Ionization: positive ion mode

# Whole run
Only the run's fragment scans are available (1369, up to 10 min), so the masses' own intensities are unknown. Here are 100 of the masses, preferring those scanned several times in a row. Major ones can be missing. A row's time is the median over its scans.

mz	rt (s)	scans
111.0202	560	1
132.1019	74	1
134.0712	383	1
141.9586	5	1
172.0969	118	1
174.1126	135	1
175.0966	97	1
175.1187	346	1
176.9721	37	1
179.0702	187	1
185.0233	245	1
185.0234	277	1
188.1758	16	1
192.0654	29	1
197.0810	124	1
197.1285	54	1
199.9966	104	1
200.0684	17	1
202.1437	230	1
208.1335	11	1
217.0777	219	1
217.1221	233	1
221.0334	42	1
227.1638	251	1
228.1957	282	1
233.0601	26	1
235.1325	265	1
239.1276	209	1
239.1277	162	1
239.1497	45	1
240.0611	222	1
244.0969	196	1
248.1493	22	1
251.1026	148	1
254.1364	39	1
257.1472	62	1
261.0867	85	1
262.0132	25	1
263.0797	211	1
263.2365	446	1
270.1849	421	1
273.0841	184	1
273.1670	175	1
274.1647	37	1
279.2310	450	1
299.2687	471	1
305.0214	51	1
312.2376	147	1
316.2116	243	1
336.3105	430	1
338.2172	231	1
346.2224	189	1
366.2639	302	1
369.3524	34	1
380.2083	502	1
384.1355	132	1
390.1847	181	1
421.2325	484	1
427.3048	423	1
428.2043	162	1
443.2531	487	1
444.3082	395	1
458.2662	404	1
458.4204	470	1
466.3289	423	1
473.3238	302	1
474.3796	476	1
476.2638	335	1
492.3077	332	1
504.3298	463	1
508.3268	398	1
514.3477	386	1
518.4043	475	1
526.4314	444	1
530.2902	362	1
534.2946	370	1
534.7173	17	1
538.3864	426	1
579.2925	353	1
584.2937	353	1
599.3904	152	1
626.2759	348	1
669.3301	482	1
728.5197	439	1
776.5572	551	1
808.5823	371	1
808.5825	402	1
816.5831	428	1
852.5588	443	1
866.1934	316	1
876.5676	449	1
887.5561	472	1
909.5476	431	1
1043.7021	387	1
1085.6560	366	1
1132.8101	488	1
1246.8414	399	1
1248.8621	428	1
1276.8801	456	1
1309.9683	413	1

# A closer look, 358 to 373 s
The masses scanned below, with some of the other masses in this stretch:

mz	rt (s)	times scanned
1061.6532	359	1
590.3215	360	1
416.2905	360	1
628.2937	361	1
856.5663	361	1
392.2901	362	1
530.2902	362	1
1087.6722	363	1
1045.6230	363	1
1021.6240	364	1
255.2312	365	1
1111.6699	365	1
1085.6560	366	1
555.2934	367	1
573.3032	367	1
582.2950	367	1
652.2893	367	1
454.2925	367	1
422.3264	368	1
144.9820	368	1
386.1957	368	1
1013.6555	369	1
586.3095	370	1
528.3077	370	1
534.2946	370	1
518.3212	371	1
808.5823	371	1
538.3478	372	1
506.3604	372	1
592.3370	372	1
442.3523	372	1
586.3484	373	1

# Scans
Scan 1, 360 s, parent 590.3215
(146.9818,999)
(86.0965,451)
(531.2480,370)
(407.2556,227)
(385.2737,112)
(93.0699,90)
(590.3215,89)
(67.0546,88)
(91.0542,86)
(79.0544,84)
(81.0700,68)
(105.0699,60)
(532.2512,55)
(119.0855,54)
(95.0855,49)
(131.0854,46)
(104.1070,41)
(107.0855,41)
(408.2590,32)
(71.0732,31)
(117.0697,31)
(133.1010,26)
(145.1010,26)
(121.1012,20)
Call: Tentatively the lipid LPC 22:6 (C30H50NO7P, [M+Na]+). Confidence 0.60.
Fragment ions: 590.3215: precursor; 531.2480: C27H41NaO7P+ loss of C3H9N; 385.2737: C25H37O3+; 146.9818: C2H5NaO4P+; 131.0854: C10H11+; 119.0855: C9H11+; 107.0855: C8H11+; 105.0699: C8H9+; 104.1070: C5H14NO+; 95.0855: C7H11+; 93.0699: C7H9+; 91.0542: C7H7+; 86.0965: C5H12N+; 81.0700: C6H9+; 79.0544: C6H7+; 67.0546: C5H7+

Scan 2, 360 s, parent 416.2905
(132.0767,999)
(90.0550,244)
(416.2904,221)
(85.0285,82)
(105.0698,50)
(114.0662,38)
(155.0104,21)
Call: Tentative formulas, best first: C24H38N3O3+, score 0.82. Top candidate: [M+H]+ of C24H37N3O3. If C24H38N3O3+: assigned ions: 132.0767 C4H10N3O2+, 105.0698 C8H9+, 90.0550 C3H8NO2+, 85.0285 C4H5O2+. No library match.

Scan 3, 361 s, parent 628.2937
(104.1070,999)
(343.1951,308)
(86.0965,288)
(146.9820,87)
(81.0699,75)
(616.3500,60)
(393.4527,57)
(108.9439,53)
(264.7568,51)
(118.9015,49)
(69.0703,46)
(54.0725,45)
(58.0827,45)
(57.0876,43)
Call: By mass alone: 104.1070 C5H14NO+, 86.0965 C5H12N+, 81.0699 C6H9+. Often a marker: 104.1070 (choline), 86.0965 (leucine or isoleucine immonium); isomers are possible. No formula scored well. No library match.

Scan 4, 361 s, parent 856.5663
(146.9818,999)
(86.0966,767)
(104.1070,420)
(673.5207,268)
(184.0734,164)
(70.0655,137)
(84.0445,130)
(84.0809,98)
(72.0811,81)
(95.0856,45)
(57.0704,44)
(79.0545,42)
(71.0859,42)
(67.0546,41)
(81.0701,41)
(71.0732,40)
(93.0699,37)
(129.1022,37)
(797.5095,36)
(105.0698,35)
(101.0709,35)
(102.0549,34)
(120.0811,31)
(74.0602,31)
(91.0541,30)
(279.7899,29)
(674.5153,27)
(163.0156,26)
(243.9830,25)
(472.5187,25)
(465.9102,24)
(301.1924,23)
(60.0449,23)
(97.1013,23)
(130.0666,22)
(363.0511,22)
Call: By mass alone: 104.1070 C5H14NO+, 86.0966 C5H12N+, 84.0809 C5H10N+, 84.0445 C4H6NO+, 72.0811 C4H10N+, 70.0655 C4H8N+. Often a marker: 104.1070 (choline); isomers are possible. No formula scored well. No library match.

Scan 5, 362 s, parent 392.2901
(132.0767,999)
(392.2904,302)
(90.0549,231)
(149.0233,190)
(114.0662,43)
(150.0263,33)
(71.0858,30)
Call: Best ion formula, uncertain: C22H38N3O3+. Confidence 0.65. Likely class: Carboxylic acids and derivatives.
Fragment ions: 392.2904: precursor; 149.0233: C8H5O3+; 132.0767: C4H10N3O2+; 114.0662: C4H8N3O+; 90.0549: C3H8NO2+

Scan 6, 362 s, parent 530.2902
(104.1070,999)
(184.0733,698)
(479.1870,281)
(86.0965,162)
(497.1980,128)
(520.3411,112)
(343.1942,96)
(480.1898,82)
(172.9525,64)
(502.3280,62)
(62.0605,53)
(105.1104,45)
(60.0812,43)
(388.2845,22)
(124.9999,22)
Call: Tentative formulas, best first: C33H40NO5+, score 0.61. If C33H40NO5+: peaks explained: 104.1070 C5H14NO+, 86.0965 C5H12N+, 62.0605 C2H8NO+, 60.0812 C3H10N+. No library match.

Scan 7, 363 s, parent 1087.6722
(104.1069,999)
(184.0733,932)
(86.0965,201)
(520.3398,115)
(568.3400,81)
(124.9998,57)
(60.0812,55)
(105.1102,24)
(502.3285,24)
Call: Best ion formula, uncertain: C56H101N2O14P2+. Confidence 0.59.
Fragment ions: 184.0733: C5H15NO4P+; 124.9998: C2H6O4P+; 104.1069: C5H14NO+; 86.0965: C5H12N+; 60.0812: C3H10N+

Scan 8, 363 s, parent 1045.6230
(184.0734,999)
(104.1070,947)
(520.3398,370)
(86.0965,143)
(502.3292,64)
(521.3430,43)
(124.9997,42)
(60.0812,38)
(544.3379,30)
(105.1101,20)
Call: By mass alone: 104.1070 C5H14NO+, 86.0965 C5H12N+. Often a marker: 104.1070 (choline); isomers are possible. No formula scored well. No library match.

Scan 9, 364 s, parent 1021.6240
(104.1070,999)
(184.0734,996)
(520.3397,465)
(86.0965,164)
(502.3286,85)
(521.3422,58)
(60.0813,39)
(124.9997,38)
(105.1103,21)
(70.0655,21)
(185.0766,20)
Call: By mass alone: 104.1070 C5H14NO+, 86.0965 C5H12N+. Often a marker: 104.1070 (choline); isomers are possible. No formula scored well. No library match.

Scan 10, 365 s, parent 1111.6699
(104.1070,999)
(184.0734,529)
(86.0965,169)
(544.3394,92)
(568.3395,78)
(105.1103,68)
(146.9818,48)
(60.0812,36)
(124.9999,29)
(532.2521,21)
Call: Tentatively the lipid LPC 21:5 (C29H50NO7P, [2M+H]+). Another ion of the same compound would help confirm this. Confidence 0.82.
Fragment ions: 184.0734: C5H15NO4P+; 104.1070: C5H14NO+; 86.0965: C5H12N+

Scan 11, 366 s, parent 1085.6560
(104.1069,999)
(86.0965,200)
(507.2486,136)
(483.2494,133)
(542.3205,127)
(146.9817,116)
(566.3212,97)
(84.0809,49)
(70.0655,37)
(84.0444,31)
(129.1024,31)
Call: Best ion formula, uncertain: C54H100N2NaO14P2+. Confidence 0.64.
Fragment ions: 146.9817: C2H5NaO4P+; 104.1069: C5H14NO+; 86.0965: C5H12N+; 84.0809: C5H10N+

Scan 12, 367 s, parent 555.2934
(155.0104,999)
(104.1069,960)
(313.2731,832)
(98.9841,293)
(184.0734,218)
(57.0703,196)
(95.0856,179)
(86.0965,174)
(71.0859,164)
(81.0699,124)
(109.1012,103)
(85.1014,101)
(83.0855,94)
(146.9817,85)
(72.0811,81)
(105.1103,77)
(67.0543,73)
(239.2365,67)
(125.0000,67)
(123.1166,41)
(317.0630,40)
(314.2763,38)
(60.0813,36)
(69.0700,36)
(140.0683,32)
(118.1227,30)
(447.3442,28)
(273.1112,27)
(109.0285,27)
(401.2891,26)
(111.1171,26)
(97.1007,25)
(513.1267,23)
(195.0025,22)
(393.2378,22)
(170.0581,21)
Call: By mass alone: 109.1012 C8H13+, 104.1069 C5H14NO+, 95.0856 C7H11+, 86.0965 C5H12N+, 85.1014 C6H13+, 83.0855 C6H11+, 81.0699 C6H9+, 72.0811 C4H10N+, 71.0859 C5H11+, 67.0543 C5H7+, 57.0703 C4H9+. Often a marker: 104.1069 (choline); isomers are possible. No formula scored well. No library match.

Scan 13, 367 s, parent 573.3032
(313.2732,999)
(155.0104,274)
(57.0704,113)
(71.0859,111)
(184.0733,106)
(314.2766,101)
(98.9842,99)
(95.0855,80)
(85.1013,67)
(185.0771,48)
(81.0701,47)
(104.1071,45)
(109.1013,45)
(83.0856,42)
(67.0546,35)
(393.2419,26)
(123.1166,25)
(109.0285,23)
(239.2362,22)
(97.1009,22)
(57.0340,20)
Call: Likely the lipid LPI 16:0 (C25H49O12P, [M+H]+). Confidence 0.78.
Fragment ions: 313.2732: C19H37O3+; 155.0104: C3H8O5P+; 109.1013: C8H13+; 98.9842: H4O4P+; 95.0855: C7H11+; 85.1013: C6H13+; 83.0856: C6H11+; 81.0701: C6H9+; 71.0859: C5H11+; 57.0704: C4H9+

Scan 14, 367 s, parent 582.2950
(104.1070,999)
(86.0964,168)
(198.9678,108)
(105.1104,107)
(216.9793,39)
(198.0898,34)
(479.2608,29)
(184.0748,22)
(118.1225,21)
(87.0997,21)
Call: Likely the lipid LPC 20:4 (C28H50NO7P, [M+K]+). This scan alone may not settle the call. Confidence 0.75.
Fragment ions: 104.1070: C5H14NO+; 86.0964: C5H12N+

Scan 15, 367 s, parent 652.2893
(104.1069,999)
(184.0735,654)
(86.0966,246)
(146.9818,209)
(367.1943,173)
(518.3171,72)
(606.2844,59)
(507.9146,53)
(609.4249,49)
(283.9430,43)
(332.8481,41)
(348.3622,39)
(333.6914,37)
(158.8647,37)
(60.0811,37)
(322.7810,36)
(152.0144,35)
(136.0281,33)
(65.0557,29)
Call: By mass alone: 104.1069 C5H14NO+, 86.0966 C5H12N+. Often a marker: 104.1069 (choline); isomers are possible. No formula scored well. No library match.

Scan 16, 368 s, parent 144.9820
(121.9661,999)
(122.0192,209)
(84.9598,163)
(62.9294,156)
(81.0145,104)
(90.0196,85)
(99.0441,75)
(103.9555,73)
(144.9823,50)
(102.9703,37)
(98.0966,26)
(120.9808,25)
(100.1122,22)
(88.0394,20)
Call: Likely inorganic or metal-containing ion. Confidence 0.80.

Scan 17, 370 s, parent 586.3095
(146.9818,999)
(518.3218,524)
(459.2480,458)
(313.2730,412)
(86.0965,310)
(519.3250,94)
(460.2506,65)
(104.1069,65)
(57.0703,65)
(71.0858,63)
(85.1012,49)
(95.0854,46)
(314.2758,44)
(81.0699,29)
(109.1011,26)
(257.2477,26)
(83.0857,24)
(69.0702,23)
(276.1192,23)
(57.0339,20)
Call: By mass alone: 104.1069 C5H14NO+, 86.0965 C5H12N+, 71.0858 C5H11+, 57.0703 C4H9+. Often a marker: 86.0965 (leucine or isoleucine immonium); isomers are possible. No formula scored well. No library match.

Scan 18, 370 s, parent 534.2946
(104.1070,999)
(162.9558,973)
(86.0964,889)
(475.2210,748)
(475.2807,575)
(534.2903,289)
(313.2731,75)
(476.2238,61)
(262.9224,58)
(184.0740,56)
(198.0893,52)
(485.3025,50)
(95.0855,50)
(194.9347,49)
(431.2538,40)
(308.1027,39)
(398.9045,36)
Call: Tentatively the lipid LPC 16:0 (C24H50NO7P, [M+K]+). Confidence 0.64.
Fragment ions: 534.2903: precursor; 475.2210: C21H41KO7P+ loss of C3H9N; 313.2731: C19H37O3+; 162.9558: C2H5KO4P+; 104.1070: C5H14NO+; 95.0855: C7H11+; 86.0964: C5H12N+

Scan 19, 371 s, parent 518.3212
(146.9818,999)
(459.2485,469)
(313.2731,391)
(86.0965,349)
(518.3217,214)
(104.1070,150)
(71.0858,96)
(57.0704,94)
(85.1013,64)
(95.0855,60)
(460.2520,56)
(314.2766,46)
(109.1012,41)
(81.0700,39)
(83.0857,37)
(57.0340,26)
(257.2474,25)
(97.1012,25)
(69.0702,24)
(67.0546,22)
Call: Elutes with scan 18, and together they fit one molecule, C24H50NO7P, as [M+K]+ there and [M+Na]+ here. C24H50NO7P, seen as [M+Na]+: LPC 16:0.
Fragment ions: 518.3217: precursor; 459.2485: C21H41NaO7P+ loss of C3H9N; 313.2731: C19H37O3+; 146.9818: C2H5NaO4P+; 109.1012: C8H13+; 104.1070: C5H14NO+; 97.1012: C7H13+; 95.0855: C7H11+; 86.0965: C5H12N+; 85.1013: C6H13+; 83.0857: C6H11+; 81.0700: C6H9+; 71.0858: C5H11+; 69.0702: C5H9+; 67.0546: C5H7+; 57.0704: C4H9+; 57.0340: C3H5O+

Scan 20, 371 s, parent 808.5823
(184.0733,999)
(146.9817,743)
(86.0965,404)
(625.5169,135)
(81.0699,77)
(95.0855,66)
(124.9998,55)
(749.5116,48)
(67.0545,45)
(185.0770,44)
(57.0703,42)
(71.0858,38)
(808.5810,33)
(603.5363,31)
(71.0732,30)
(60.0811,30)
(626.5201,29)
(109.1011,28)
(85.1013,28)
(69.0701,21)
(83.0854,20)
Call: Best ion formula, uncertain: C44H84NNaO8P+. Confidence 0.52.
Fragment ions: 808.5810: precursor; 749.5116: C41H75NaO8P+ loss of C3H9N; 146.9817: C2H5NaO4P+; 95.0855: C7H11+; 86.0965: C5H12N+; 81.0699: C6H9+; 67.0545: C5H7+; 57.0703: C4H9+

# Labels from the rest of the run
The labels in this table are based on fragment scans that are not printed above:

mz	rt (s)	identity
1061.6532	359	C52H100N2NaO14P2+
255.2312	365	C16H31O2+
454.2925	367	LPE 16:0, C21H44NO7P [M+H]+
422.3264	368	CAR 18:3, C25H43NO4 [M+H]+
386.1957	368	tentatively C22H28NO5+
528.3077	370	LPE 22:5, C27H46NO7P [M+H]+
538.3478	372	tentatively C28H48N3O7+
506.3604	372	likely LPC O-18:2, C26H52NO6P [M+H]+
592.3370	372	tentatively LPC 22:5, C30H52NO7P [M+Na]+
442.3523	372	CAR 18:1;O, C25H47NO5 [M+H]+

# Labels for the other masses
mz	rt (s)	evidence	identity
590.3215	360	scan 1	tentatively LPC 22:6, C30H50NO7P [M+Na]+
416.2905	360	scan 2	no label
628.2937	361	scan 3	no label
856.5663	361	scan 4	no label
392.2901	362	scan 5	tentatively C22H38N3O3+
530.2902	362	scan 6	no label
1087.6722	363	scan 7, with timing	probably [2M+H]+ of the molecule that gives 582.2950 (likely LPC 20:4)
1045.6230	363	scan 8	no label
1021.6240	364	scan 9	no label
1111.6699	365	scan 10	tentatively LPC 21:5, C29H50NO7P [2M+H]+
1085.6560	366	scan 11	tentatively C54H100N2NaO14P2+
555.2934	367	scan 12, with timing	probably [M+H-H2O]+ of the molecule that gives 573.3032 (likely LPI 16:0)
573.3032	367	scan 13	likely LPI 16:0, C25H49O12P [M+H]+
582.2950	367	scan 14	likely LPC 20:4, C28H50NO7P [M+K]+
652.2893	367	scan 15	no label
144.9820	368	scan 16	probably an inorganic or metal-containing ion
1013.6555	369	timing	probably [2M+Na]+ of the molecule that gives 518.3212 (putatively LPC 16:0)
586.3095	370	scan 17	no label
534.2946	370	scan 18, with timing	probably [M+K]+ of the molecule that gives 518.3212 (putatively LPC 16:0)
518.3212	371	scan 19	putatively LPC 16:0, C24H50NO7P [M+Na]+
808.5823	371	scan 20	tentatively C44H84NNaO8P+
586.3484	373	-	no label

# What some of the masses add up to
- At 367 s, 2 masses probably come from one molecule, likely LPI 16:0 (C25H49O12P): 573.3032 [M+H]+ and 555.2934 [M+H-H2O]+.
- At 367 s, 2 masses probably come from one molecule, likely LPC 20:4 (C28H50NO7P): 582.2950 [M+K]+ and 1087.6722 [2M+H]+.
- At 371 s, 3 masses probably come from one molecule, putatively LPC 16:0 (C24H50NO7P): 518.3212 [M+Na]+, 534.2946 [M+K]+ and 1013.6555 [2M+Na]+.